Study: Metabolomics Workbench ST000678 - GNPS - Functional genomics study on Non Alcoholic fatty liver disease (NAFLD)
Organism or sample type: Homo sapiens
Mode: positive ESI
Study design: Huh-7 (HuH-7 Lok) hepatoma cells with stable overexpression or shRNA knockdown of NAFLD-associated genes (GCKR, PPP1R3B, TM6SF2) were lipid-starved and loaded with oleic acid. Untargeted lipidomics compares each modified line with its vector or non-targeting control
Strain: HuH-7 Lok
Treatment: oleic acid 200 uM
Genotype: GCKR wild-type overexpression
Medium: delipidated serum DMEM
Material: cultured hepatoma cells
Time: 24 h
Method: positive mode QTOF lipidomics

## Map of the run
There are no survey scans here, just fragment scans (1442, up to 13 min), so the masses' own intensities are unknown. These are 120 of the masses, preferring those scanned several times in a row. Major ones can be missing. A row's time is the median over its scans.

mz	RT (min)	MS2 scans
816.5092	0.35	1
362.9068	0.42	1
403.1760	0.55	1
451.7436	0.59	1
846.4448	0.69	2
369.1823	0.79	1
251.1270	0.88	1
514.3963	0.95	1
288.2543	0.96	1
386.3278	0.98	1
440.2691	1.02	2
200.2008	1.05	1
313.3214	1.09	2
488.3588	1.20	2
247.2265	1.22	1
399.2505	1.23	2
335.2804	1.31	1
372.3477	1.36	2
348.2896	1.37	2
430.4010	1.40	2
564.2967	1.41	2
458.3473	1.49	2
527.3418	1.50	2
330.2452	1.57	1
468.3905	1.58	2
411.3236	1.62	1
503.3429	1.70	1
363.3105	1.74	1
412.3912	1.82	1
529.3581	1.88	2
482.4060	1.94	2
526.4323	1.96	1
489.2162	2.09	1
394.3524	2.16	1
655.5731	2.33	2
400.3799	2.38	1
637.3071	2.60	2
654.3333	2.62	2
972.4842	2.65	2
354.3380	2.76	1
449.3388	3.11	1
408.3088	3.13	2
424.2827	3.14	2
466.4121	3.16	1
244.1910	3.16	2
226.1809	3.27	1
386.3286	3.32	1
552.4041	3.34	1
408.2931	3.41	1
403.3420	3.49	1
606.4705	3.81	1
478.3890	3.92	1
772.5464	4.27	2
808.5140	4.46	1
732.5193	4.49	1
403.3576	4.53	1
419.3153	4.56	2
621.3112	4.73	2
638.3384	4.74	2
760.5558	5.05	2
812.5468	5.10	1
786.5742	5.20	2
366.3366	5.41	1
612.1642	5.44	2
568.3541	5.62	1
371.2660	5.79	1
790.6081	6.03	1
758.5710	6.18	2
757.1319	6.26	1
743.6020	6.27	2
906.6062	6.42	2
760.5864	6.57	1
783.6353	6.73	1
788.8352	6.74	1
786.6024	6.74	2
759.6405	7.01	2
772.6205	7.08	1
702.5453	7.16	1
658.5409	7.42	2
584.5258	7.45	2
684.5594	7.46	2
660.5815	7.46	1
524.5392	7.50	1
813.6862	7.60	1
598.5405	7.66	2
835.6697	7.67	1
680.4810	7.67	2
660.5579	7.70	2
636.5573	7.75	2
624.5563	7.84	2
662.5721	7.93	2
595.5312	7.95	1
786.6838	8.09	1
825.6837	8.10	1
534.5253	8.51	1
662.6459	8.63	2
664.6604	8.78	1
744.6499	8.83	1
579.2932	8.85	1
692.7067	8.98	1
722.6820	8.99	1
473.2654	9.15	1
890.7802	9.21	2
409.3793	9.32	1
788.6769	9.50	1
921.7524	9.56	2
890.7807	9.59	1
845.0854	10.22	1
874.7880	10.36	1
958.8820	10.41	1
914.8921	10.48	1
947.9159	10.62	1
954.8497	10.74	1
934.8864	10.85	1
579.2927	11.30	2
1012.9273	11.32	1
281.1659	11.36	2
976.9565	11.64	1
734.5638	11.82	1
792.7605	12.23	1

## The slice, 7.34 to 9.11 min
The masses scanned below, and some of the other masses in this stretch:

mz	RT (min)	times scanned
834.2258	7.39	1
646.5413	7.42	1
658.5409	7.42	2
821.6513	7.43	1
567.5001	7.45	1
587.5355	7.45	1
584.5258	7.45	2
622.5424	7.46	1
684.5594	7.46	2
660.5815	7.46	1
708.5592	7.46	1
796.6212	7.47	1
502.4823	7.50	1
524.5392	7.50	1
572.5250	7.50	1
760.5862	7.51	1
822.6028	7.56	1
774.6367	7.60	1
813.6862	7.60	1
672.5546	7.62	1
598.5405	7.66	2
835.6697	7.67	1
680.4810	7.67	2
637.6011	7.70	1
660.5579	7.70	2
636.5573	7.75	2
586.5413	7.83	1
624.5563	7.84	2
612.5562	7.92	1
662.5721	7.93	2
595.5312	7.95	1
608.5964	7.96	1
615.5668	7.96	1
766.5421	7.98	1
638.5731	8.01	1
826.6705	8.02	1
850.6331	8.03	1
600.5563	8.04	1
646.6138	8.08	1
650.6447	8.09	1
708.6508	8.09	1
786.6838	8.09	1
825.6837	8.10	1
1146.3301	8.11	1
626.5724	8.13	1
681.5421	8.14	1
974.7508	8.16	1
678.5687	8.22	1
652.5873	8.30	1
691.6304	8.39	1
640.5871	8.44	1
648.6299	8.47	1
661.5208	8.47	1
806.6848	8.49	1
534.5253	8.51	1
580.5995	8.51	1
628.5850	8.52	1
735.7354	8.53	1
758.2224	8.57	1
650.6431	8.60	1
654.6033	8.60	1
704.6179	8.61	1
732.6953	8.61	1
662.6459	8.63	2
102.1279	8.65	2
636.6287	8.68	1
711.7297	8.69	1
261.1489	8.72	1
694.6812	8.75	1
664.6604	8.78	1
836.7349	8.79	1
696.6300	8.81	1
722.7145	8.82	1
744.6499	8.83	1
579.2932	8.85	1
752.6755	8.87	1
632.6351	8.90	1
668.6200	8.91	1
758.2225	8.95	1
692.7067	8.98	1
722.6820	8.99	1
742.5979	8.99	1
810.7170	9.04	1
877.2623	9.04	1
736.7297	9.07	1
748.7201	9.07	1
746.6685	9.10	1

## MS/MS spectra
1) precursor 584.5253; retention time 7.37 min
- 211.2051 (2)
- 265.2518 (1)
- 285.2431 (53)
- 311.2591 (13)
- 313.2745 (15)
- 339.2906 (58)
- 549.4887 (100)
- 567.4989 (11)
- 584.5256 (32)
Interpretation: Level 3: DG 14:0_18:1 | C35H66O5 | [M+NH4]+.
Peaks:
584.5256 C35H70NO5+ (precursor)
567.4989 C35H67O5+ loss of NH3
549.4887 C35H65O4+ loss of H2O + NH3
339.2906 C21H39O3+
313.2745 C19H37O3+
311.2591 C19H35O3+
285.2431 C17H33O3+

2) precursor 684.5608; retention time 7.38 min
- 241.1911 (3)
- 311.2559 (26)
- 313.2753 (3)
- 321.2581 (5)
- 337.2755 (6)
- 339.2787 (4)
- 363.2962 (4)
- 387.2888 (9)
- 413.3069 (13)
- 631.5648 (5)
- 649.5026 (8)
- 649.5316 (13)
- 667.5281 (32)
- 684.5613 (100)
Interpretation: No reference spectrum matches. Formula: undetermined.

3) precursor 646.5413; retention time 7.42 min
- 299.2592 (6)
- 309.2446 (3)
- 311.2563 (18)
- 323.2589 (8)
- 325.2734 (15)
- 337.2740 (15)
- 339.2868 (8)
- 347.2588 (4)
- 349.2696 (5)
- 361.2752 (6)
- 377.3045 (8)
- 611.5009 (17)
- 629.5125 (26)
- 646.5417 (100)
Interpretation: diacylglycerol; DG 37:5; C40H68O5; [M+NH4]+.
Peaks:
646.5417 C40H72NO5+ (precursor)
629.5125 C40H69O5+ loss of NH3
611.5009 C40H67O4+ loss of H2O + NH3
377.3045 C24H41O3+
361.2752 C23H37O3+
347.2588 C22H35O3+
337.2740 C21H37O3+
325.2734 C20H37O3+
323.2589 C20H35O3+
311.2563 C19H35O3+
309.2446 C22H31N+•
299.2592 C18H35O3+

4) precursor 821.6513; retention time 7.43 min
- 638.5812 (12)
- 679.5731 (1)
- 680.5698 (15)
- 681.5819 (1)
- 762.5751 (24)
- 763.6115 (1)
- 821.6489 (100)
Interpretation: Ion C46H91N2NaO6P+, likely [M+Na]+ of C46H91N2O6P; structure open. Estimated probability 0.95. Likely class: Sphingolipids.
Peaks:
821.6489 C46H91N2NaO6P+ (precursor)
762.5751 C43H82NNaO6P+ loss of C3H9N

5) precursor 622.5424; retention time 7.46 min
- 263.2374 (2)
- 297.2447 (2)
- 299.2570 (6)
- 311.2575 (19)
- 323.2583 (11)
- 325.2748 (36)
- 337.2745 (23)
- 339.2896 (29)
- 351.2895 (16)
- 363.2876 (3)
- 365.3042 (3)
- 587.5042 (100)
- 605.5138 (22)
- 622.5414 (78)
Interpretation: Fragments are those of a diacylglycerol. Mass fits DG 35:3, C38H68O5, as [M+NH4]+.
Peaks:
622.5414 C38H72NO5+ (precursor)
605.5138 C38H69O5+ loss of NH3
587.5042 C38H67O4+ loss of H2O + NH3
351.2895 C22H39O3+
339.2896 C21H39O3+
337.2745 C21H37O3+
325.2748 C20H37O3+
323.2583 C20H35O3+
311.2575 C19H35O3+
299.2570 C18H35O3+

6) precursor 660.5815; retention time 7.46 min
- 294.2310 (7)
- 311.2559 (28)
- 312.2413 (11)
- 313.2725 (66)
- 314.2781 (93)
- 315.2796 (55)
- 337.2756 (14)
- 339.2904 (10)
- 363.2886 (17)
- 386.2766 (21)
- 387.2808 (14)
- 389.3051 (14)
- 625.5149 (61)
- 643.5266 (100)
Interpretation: Ion formula probably C38H78NO7+. This spectrum alone may not be enough to confirm it.

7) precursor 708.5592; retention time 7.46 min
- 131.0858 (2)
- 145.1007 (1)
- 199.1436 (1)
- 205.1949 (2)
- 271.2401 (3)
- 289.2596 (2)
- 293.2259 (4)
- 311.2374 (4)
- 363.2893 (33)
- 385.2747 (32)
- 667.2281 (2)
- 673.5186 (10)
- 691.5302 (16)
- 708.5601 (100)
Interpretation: The fragments point to diacylglycerol: DG 20:3_22:6, C45H70O5, [M+NH4]+. Double-bond positions are not determined.
Peaks:
708.5601 C45H74NO5+ (precursor)
691.5302 C45H71O5+ loss of NH3
673.5186 C45H69O4+ loss of H2O + NH3
385.2747 C25H37O3+
363.2893 C23H39O3+
311.2374 C22H31O+
293.2259 C22H29+
205.1949 C15H25+
145.1007 C11H13+
131.0858 C10H11+

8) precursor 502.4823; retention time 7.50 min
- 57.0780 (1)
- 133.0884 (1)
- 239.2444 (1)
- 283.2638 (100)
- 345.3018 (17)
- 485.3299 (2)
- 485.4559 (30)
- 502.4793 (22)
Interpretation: Ion C30H64NO4+, likely [M+NH4]+ of C30H60O4; structure open. Some main peaks are unassigned, so the spectrum may be mixed.

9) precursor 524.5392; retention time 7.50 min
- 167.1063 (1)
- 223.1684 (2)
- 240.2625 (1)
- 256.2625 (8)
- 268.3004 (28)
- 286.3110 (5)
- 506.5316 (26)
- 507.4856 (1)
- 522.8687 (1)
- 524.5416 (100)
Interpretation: Ion C34H70NO2+, likely [M+H]+ of C34H69NO2; structure open. Estimated probability 0.99.
Peaks:
524.5416 C34H70NO2+ (precursor)
506.5316 C34H68NO+ loss of H2O
286.3110 C18H40NO+
268.3004 C18H38N+
256.2625 C16H34NO+

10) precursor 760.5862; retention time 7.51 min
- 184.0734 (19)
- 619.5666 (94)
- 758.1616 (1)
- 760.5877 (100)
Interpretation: Ion formula C42H83NO8P+; adduct and structure open. Estimated probability 1.00. Likely class: Glycerophospholipids.
Peaks:
760.5877 C42H83NO8P+ (precursor)
619.5666 C40H75O4+
184.0734 C5H15NO4P+

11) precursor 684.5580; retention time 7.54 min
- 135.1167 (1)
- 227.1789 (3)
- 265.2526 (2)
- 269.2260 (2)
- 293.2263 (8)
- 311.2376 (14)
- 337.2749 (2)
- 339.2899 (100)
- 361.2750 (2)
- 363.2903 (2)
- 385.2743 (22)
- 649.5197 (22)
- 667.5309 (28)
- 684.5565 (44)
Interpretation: The fragments point to diacylglycerol: DG 18:1_22:6, C43H70O5, [M+NH4]+.
Peaks:
684.5565 C43H74NO5+ (precursor)
667.5309 C43H71O5+ loss of NH3
649.5197 C43H69O4+ loss of H2O + NH3
385.2743 C25H37O3+
339.2899 C21H39O3+
311.2376 C22H31O+
293.2263 C22H29+

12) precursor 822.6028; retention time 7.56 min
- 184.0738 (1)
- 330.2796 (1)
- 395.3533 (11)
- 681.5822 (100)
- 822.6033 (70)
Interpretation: Ion formula C47H85NO8P+; adduct and structure open. Estimated probability 0.99. Likely class: Glycerophospholipids.
Peaks:
822.6033 C47H85NO8P+ (precursor)
681.5822 C45H77O4+
395.3533 C25H47O3+

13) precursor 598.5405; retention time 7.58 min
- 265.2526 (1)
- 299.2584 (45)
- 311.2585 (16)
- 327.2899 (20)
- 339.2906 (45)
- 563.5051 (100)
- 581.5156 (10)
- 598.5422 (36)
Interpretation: Lipid: DG 33:1 (C36H68O5, [M+NH4]+).
Peaks:
598.5422 C36H72NO5+ (precursor)
581.5156 C36H69O5+ loss of NH3
563.5051 C36H67O4+ loss of H2O + NH3
339.2906 C21H39O3+
327.2899 C20H39O3+
311.2585 C19H35O3+
299.2584 C18H35O3+

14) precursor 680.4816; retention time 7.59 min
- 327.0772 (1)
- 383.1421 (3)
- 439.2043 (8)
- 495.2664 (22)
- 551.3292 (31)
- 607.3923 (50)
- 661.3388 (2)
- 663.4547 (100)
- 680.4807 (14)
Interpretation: [M+NH4]+ of C42H63O4P; best candidate, uncertain: Tris(2,4-di-tert-butylphenyl)phosphate, CC(C)(C)c1ccc(OP(=O)(Oc2ccc(C(C)(C)C)cc2C(C)(C)C)Oc2ccc(C(C)(C)C)cc2C(C)(C)C)c(C(C)(C)C)c1. Estimated probability 0.59. Likely class: Organic phosphoric acids and derivatives.
Peaks:
680.4807 C42H67NO4P+ (precursor)
663.4547 C42H64O4P+ loss of NH3
607.3923 C38H56O4P+ loss of C4H11N
551.3292 C34H48O4P+
495.2664 C30H40O4P+
439.2043 C26H32O4P+
Structure candidates for C42H63O4P [M+NH4]+, most likely first:
Tris(2,4-di-tert-butylphenyl)phosphate, CC(C)(C)c1ccc(OP(=O)(Oc2ccc(C(C)(C)C)cc2C(C)(C)C)Oc2ccc(C(C)(C)C)cc2C(C)(C)C)c(C(C)(C)C)c1 (59%)
tris(3,5-ditert-butylphenyl) phosphate, CC(C)(C)c1cc(OP(=O)(Oc2cc(C(C)(C)C)cc(C(C)(C)C)c2)Oc2cc(C(C)(C)C)cc(C(C)(C)C)c2)cc(C(C)(C)C)c1 (4%)
not listed (37%)

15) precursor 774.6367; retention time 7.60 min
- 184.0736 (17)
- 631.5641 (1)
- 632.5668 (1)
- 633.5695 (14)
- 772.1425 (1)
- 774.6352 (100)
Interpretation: ether phosphatidylcholine; PC O-36:1; C44H88NO7P; [M+H]+.
Peaks:
774.6352 C44H89NO7P+ (precursor)
631.5641 C41H75O4+
184.0736 C5H15NO4P+

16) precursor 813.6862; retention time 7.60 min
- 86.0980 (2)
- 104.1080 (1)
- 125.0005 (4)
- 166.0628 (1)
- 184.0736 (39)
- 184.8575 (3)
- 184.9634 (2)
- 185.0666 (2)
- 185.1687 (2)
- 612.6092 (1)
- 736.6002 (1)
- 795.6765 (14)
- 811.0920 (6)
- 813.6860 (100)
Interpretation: Lipid: SM 42:2;O2 (C47H93N2O6P, [M+H]+).
Peaks:
813.6860 C47H94N2O6P+ (precursor)
795.6765 C47H92N2O5P+ loss of H2O
184.0736 C5H15NO4P+
125.0005 C2H6O4P+

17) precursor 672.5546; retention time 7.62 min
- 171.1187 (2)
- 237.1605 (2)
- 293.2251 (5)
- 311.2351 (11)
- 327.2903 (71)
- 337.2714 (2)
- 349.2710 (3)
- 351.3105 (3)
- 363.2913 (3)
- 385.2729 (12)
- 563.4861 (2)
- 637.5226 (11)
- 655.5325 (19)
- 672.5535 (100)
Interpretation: diacylglycerol; DG 17:0_22:6; C42H70O5; [M+NH4]+.
Peaks:
672.5535 C42H74NO5+ (precursor)
655.5325 C42H71O5+ loss of NH3
385.2729 C25H37O3+
327.2903 C20H39O3+
311.2351 C22H31O+
293.2251 C22H29+

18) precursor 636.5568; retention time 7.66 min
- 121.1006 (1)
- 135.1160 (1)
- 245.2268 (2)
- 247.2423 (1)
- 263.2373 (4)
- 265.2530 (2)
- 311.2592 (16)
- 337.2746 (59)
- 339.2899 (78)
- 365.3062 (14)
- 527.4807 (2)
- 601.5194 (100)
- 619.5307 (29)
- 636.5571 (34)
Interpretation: DG 18:1_18:2, C39H70O5, [M+NH4]+; diacylglycerol by its class-specific fragments.
Peaks:
636.5571 C39H74NO5+ (precursor)
619.5307 C39H71O5+ loss of NH3
601.5194 C39H69O4+ loss of H2O + NH3
365.3062 C23H41O3+
339.2899 C21H39O3+
337.2746 C21H37O3+
311.2592 C19H35O3+
263.2373 C18H31O+

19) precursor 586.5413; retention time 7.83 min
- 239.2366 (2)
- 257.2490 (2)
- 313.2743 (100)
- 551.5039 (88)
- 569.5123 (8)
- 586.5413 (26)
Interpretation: [M+NH4]+ of DG 16:0_16:0, C35H68O5 (rule-based lipid annotation). Branching and the place of the chain on the backbone are not determined.
Peaks:
586.5413 C35H72NO5+ (precursor)
569.5123 C35H69O5+ loss of NH3
551.5039 C35H67O4+ loss of H2O + NH3
313.2743 C19H37O3+

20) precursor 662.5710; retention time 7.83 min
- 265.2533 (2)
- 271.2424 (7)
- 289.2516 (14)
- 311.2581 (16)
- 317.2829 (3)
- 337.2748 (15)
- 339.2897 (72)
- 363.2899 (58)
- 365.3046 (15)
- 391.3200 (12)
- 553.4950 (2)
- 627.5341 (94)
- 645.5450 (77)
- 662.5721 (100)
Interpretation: Level 3: DG 18:1_20:3 | C41H72O5 | [M+NH4]+.
Peaks:
662.5721 C41H76NO5+ (precursor)
645.5450 C41H73O5+ loss of NH3
627.5341 C41H71O4+ loss of H2O + NH3
391.3200 C25H43O3+
365.3046 C23H41O3+
363.2899 C23H39O3+
339.2897 C21H39O3+
337.2748 C21H37O3+
311.2581 C19H35O3+
289.2516 C20H33O+
271.2424 C20H31+

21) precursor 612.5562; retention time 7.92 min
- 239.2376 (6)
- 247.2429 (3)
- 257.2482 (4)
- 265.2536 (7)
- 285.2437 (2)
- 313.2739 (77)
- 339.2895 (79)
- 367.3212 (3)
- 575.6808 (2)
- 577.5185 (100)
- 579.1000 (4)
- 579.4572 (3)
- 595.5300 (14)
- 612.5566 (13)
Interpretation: Fragments are those of a diacylglycerol. Mass fits DG 16:0_18:1, C37H70O5, as [M+NH4]+.
Peaks:
612.5566 C37H74NO5+ (precursor)
595.5300 C37H71O5+ loss of NH3
577.5185 C37H69O4+ loss of H2O + NH3
339.2895 C21H39O3+
313.2739 C19H37O3+
265.2536 C18H33O+
257.2482 C16H33O2+
239.2376 C16H31O+

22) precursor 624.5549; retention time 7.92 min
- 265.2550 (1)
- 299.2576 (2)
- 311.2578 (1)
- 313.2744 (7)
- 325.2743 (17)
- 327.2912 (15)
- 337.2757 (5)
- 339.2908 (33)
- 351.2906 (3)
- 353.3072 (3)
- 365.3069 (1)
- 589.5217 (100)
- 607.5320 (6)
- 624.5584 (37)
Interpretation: Level 3: DG 35:2 | C38H70O5 | [M+NH4]+. Only the total of carbons and double bonds is known.
Peaks:
624.5584 C38H74NO5+ (precursor)
607.5320 C38H71O5+ loss of NH3
589.5217 C38H69O4+ loss of H2O + NH3
339.2908 C21H39O3+
327.2912 C23H37N+•
325.2743 C20H37O3+
313.2744 C19H37O3+

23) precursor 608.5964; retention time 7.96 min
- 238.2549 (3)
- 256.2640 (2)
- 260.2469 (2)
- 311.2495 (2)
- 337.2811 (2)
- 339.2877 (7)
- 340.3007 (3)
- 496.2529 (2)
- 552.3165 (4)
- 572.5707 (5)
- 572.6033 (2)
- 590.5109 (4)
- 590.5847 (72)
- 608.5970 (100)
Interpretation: [M+H]+ of Cer 39:1;O2, C39H77NO3. Estimated probability 0.92.
Peaks:
608.5970 C39H78NO3+ (precursor)
590.5847 C39H76NO2+ loss of H2O
339.2877 C21H39O3+

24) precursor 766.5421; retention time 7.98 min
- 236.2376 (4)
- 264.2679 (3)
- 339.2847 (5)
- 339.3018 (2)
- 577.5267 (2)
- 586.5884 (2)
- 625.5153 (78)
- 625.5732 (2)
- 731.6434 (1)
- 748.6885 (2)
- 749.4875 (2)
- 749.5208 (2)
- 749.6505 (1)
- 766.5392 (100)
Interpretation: PE 38:5, C43H76NO8P, [M+H]+; phosphatidylethanolamine by its class-specific fragments. Sum composition; the individual chains are not resolved.
Peaks:
766.5392 C43H77NO8P+ (precursor)
236.2376 C16H30N+

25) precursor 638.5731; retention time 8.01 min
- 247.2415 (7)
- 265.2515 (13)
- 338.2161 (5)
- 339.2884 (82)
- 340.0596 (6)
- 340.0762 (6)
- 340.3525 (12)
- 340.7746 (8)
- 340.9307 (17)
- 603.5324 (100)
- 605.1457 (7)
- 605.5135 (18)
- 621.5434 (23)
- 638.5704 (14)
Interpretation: Fragments are those of a diacylglycerol. Mass fits DG 18:1_18:1, C39H72O5, as [M+NH4]+.
Peaks:
638.5704 C39H76NO5+ (precursor)
621.5434 C39H73O5+ loss of NH3
603.5324 C39H71O4+ loss of H2O + NH3
339.2884 C21H39O3+
265.2515 C18H33O+
247.2415 C18H31+

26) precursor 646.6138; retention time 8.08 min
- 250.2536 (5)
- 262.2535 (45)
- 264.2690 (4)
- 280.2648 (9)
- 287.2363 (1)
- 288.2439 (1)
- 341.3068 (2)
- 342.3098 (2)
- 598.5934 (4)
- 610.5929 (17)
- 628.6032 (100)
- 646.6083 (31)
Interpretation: Ion C42H80NO3+, likely [M+H]+ of C42H79NO3; structure open. Estimated probability 0.99. Likely class: Sphingolipids.
Peaks:
646.6083 C42H80NO3+ (precursor)
628.6032 C42H78NO2+ loss of H2O
610.5929 C42H76NO+ loss of 2 H2O
598.5934 C41H76NO+ loss of CH4O2
280.2648 C18H34NO+
264.2690 C18H34N+
262.2535 C18H32N+
250.2536 C17H32N+

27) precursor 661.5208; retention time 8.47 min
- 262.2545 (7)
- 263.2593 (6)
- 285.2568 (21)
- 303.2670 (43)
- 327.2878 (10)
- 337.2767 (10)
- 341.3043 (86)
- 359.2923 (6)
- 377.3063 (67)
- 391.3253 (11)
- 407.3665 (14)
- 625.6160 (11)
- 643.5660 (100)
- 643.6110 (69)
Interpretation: Ion formula probably C39H74KO5+. Another ion of the same compound would help confirm this. Estimated probability 0.69.
Peaks:
407.3665 C25H52KO+
377.3063 C24H41O3+
359.2923 C24H39O2+
341.3043 C21H41O3+
327.2878 C20H39O3+
303.2670 C21H35O+
285.2568 C21H33+

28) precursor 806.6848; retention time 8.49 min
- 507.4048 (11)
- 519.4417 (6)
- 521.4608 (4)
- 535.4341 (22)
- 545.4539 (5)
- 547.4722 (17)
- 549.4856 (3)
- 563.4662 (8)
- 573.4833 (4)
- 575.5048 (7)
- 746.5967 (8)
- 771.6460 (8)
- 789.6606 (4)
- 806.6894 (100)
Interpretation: Ion formula probably C49H92NO7+.
Peaks:
806.6894 C49H92NO7+ (precursor)
789.6606 C49H89O7+ loss of NH3
771.6460 C49H87O6+ loss of H2O + NH3
575.5048 C37H67O4+
563.4662 C35H63O5+
549.4856 C35H65O4+
547.4722 C35H63O4+
545.4539 C35H61O4+
535.4341 C33H59O5+
519.4417 C33H59O4+
507.4048 C31H55O5+

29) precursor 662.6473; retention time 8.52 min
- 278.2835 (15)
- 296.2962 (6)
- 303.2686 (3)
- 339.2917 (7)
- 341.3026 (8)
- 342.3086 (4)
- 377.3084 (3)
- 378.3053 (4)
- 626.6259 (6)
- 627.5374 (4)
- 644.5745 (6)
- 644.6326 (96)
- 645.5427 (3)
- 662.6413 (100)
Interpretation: A weak lead: Cer 43:2;O2, C43H83NO3, [M+H]+. Estimated probability 0.57.
Peaks:
662.6413 C43H84NO3+ (precursor)
644.6326 C43H82NO2+ loss of H2O
626.6259 C43H80NO+ loss of 2 H2O
296.2962 C19H38NO+
278.2835 C19H36N+

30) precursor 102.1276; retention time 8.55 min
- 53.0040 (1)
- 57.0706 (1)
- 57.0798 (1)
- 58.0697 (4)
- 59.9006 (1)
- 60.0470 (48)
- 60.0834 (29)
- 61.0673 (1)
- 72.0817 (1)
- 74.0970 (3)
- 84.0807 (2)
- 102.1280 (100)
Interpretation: Ion formula probably C6H16N+.

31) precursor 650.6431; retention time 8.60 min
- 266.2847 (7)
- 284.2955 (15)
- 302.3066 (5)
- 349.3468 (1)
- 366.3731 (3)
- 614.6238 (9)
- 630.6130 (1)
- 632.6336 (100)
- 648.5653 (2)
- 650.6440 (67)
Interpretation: A weak lead: Cer 42:1;O2, C42H83NO3, [M+H]+. Estimated probability 0.67.
Peaks:
650.6440 C42H84NO3+ (precursor)
632.6336 C42H82NO2+ loss of H2O
614.6238 C42H80NO+ loss of 2 H2O
302.3066 C18H40NO2+
284.2955 C18H38NO+
266.2847 C18H36N+

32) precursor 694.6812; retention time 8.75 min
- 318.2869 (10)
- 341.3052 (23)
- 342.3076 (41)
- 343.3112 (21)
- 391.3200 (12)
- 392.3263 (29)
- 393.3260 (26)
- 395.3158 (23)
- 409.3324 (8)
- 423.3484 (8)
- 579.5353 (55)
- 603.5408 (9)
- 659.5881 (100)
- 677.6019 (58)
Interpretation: Likely inorganic or metal-containing ion. A better scan would help confirm this. Estimated probability 0.78.

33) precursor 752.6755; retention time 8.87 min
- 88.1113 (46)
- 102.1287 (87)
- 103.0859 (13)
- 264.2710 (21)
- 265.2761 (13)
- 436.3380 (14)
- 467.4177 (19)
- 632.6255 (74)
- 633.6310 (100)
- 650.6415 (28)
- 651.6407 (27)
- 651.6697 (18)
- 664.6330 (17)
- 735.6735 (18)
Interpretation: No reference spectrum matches. Formula: undetermined. Small ions: 103.0859 C4H11N2O+, 88.1113 C5H14N+.

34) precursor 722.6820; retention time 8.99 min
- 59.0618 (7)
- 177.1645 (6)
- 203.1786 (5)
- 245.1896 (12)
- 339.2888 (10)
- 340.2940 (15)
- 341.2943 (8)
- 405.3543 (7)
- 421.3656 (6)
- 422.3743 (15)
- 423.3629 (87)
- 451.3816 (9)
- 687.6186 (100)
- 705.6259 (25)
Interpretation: Ion formula probably C49H88NO2+.

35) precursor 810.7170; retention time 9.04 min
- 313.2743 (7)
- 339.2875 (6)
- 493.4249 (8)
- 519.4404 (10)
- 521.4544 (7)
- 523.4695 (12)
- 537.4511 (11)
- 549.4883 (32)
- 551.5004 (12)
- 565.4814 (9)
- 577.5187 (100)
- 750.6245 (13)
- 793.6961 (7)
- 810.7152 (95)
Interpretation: Ion C49H96NO7+, likely [M+NH4]+ of C49H92O7; structure open. Estimated probability 0.72.
Peaks:
810.7152 C49H96NO7+ (precursor)
577.5187 C37H69O4+
565.4814 C35H65O5+
551.5004 C35H67O4+
549.4883 C35H65O4+
537.4511 C33H61O5+
523.4695 C33H63O4+
521.4544 C33H61O4+
493.4249 C31H57O4+
339.2875 C21H39O3+
313.2743 C19H37O3+

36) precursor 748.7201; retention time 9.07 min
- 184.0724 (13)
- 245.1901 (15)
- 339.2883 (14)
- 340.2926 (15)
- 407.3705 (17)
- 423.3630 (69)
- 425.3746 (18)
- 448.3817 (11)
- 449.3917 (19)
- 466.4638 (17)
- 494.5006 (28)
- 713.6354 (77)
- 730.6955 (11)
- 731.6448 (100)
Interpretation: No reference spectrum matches. Formula: undetermined.

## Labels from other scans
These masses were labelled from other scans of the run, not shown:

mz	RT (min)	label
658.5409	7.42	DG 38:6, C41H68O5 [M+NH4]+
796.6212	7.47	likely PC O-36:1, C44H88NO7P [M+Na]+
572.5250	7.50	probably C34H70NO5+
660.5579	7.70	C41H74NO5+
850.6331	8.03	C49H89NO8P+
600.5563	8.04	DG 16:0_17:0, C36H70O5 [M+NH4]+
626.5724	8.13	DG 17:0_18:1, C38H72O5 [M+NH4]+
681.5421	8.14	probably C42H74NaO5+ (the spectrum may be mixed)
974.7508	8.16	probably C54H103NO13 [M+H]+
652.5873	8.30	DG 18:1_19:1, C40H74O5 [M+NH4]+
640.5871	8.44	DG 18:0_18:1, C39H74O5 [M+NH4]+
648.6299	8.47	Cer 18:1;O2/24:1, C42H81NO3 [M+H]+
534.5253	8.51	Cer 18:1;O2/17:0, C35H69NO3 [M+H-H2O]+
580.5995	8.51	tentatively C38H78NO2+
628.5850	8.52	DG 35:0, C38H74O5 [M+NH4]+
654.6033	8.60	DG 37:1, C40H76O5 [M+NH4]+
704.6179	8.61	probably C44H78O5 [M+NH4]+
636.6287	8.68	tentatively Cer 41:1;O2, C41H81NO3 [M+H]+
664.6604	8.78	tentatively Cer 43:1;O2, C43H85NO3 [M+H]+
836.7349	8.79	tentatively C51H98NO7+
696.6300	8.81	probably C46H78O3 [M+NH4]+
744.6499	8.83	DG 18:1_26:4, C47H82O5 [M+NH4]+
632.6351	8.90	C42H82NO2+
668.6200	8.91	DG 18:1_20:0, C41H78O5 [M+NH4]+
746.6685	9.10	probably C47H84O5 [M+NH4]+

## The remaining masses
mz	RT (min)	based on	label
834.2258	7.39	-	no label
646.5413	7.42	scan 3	DG 37:5, C40H68O5 [M+NH4]+
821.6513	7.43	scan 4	probably C46H91N2O6P [M+Na]+
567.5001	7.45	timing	probably [M+H]+ of the molecule that gives 584.5258 (DG 14:0_18:1)
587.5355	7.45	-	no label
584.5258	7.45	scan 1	DG 14:0_18:1, C35H66O5 [M+NH4]+
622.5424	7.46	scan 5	DG 35:3, C38H68O5 [M+NH4]+
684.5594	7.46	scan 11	DG 18:1_22:6, C43H70O5 [M+NH4]+
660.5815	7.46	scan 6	tentatively C38H78NO7+
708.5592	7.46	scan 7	DG 20:3_22:6, C45H70O5 [M+NH4]+
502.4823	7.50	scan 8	probably C30H60O4 [M+NH4]+ (the spectrum may be mixed)
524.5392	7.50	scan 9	probably C34H69NO2 [M+H]+
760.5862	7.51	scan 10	C42H83NO8P+
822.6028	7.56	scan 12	C47H85NO8P+
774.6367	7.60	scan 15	PC O-36:1, C44H88NO7P [M+H]+
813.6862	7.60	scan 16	SM 42:2;O2, C47H93N2O6P [M+H]+
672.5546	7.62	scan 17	DG 17:0_22:6, C42H70O5 [M+NH4]+
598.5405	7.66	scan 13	DG 33:1, C36H68O5 [M+NH4]+
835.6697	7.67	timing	probably [M+Na]+ of the molecule that gives 813.6862 (SM 42:2;O2)
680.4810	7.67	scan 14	tentatively Tris(2,4-di-tert-butylphenyl)phosphate, C42H63O4P [M+NH4]+, usually a lab contaminant
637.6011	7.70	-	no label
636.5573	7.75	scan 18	DG 18:1_18:2, C39H70O5 [M+NH4]+
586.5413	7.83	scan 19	DG 16:0_16:0, C35H68O5 [M+NH4]+
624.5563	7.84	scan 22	DG 35:2, C38H70O5 [M+NH4]+
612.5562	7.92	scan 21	DG 16:0_18:1, C37H70O5 [M+NH4]+
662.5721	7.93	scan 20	DG 18:1_20:3, C41H72O5 [M+NH4]+
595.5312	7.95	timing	probably [M+H]+ of the molecule that gives 612.5562 (DG 16:0_18:1)
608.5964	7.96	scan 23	Cer 39:1;O2, C39H77NO3 [M+H]+
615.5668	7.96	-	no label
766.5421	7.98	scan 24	PE 38:5, C43H76NO8P [M+H]+
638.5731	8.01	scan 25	DG 18:1_18:1, C39H72O5 [M+NH4]+
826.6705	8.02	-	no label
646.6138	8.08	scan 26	probably C42H79NO3 [M+H]+
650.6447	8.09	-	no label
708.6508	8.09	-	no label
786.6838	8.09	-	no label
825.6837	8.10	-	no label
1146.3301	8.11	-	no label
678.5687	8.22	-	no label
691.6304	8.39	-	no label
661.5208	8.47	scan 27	tentatively C39H74KO5+
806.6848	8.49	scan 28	tentatively C49H92NO7+
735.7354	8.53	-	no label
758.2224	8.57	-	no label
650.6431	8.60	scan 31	tentatively Cer 42:1;O2, C42H83NO3 [M+H]+
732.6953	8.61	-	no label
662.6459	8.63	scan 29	tentatively Cer 43:2;O2, C43H83NO3 [M+H]+
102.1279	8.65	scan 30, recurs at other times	tentatively C6H16N+ (perhaps background, or a peak's tail)
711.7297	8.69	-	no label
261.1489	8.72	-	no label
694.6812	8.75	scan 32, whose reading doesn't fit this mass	no label
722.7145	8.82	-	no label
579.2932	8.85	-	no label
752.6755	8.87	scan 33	no label
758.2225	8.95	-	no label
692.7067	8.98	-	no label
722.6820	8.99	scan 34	tentatively C49H88NO2+
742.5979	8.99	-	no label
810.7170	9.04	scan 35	probably C49H92O7 [M+NH4]+
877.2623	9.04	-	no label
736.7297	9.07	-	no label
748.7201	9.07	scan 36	no label

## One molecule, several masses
- At 7.45 min, 2 masses probably come from one molecule, DG 14:0_18:1 (C35H66O5): 584.5258 [M+NH4]+ and 567.5001 [M+H]+.
- At 7.60 min, 2 masses probably come from one molecule, SM 42:2;O2 (C47H93N2O6P): 813.6862 [M+H]+ and 835.6697 [M+Na]+.
- At 7.92 min, 2 masses probably come from one molecule, DG 16:0_18:1 (C37H70O5): 612.5562 [M+NH4]+ and 595.5312 [M+H]+.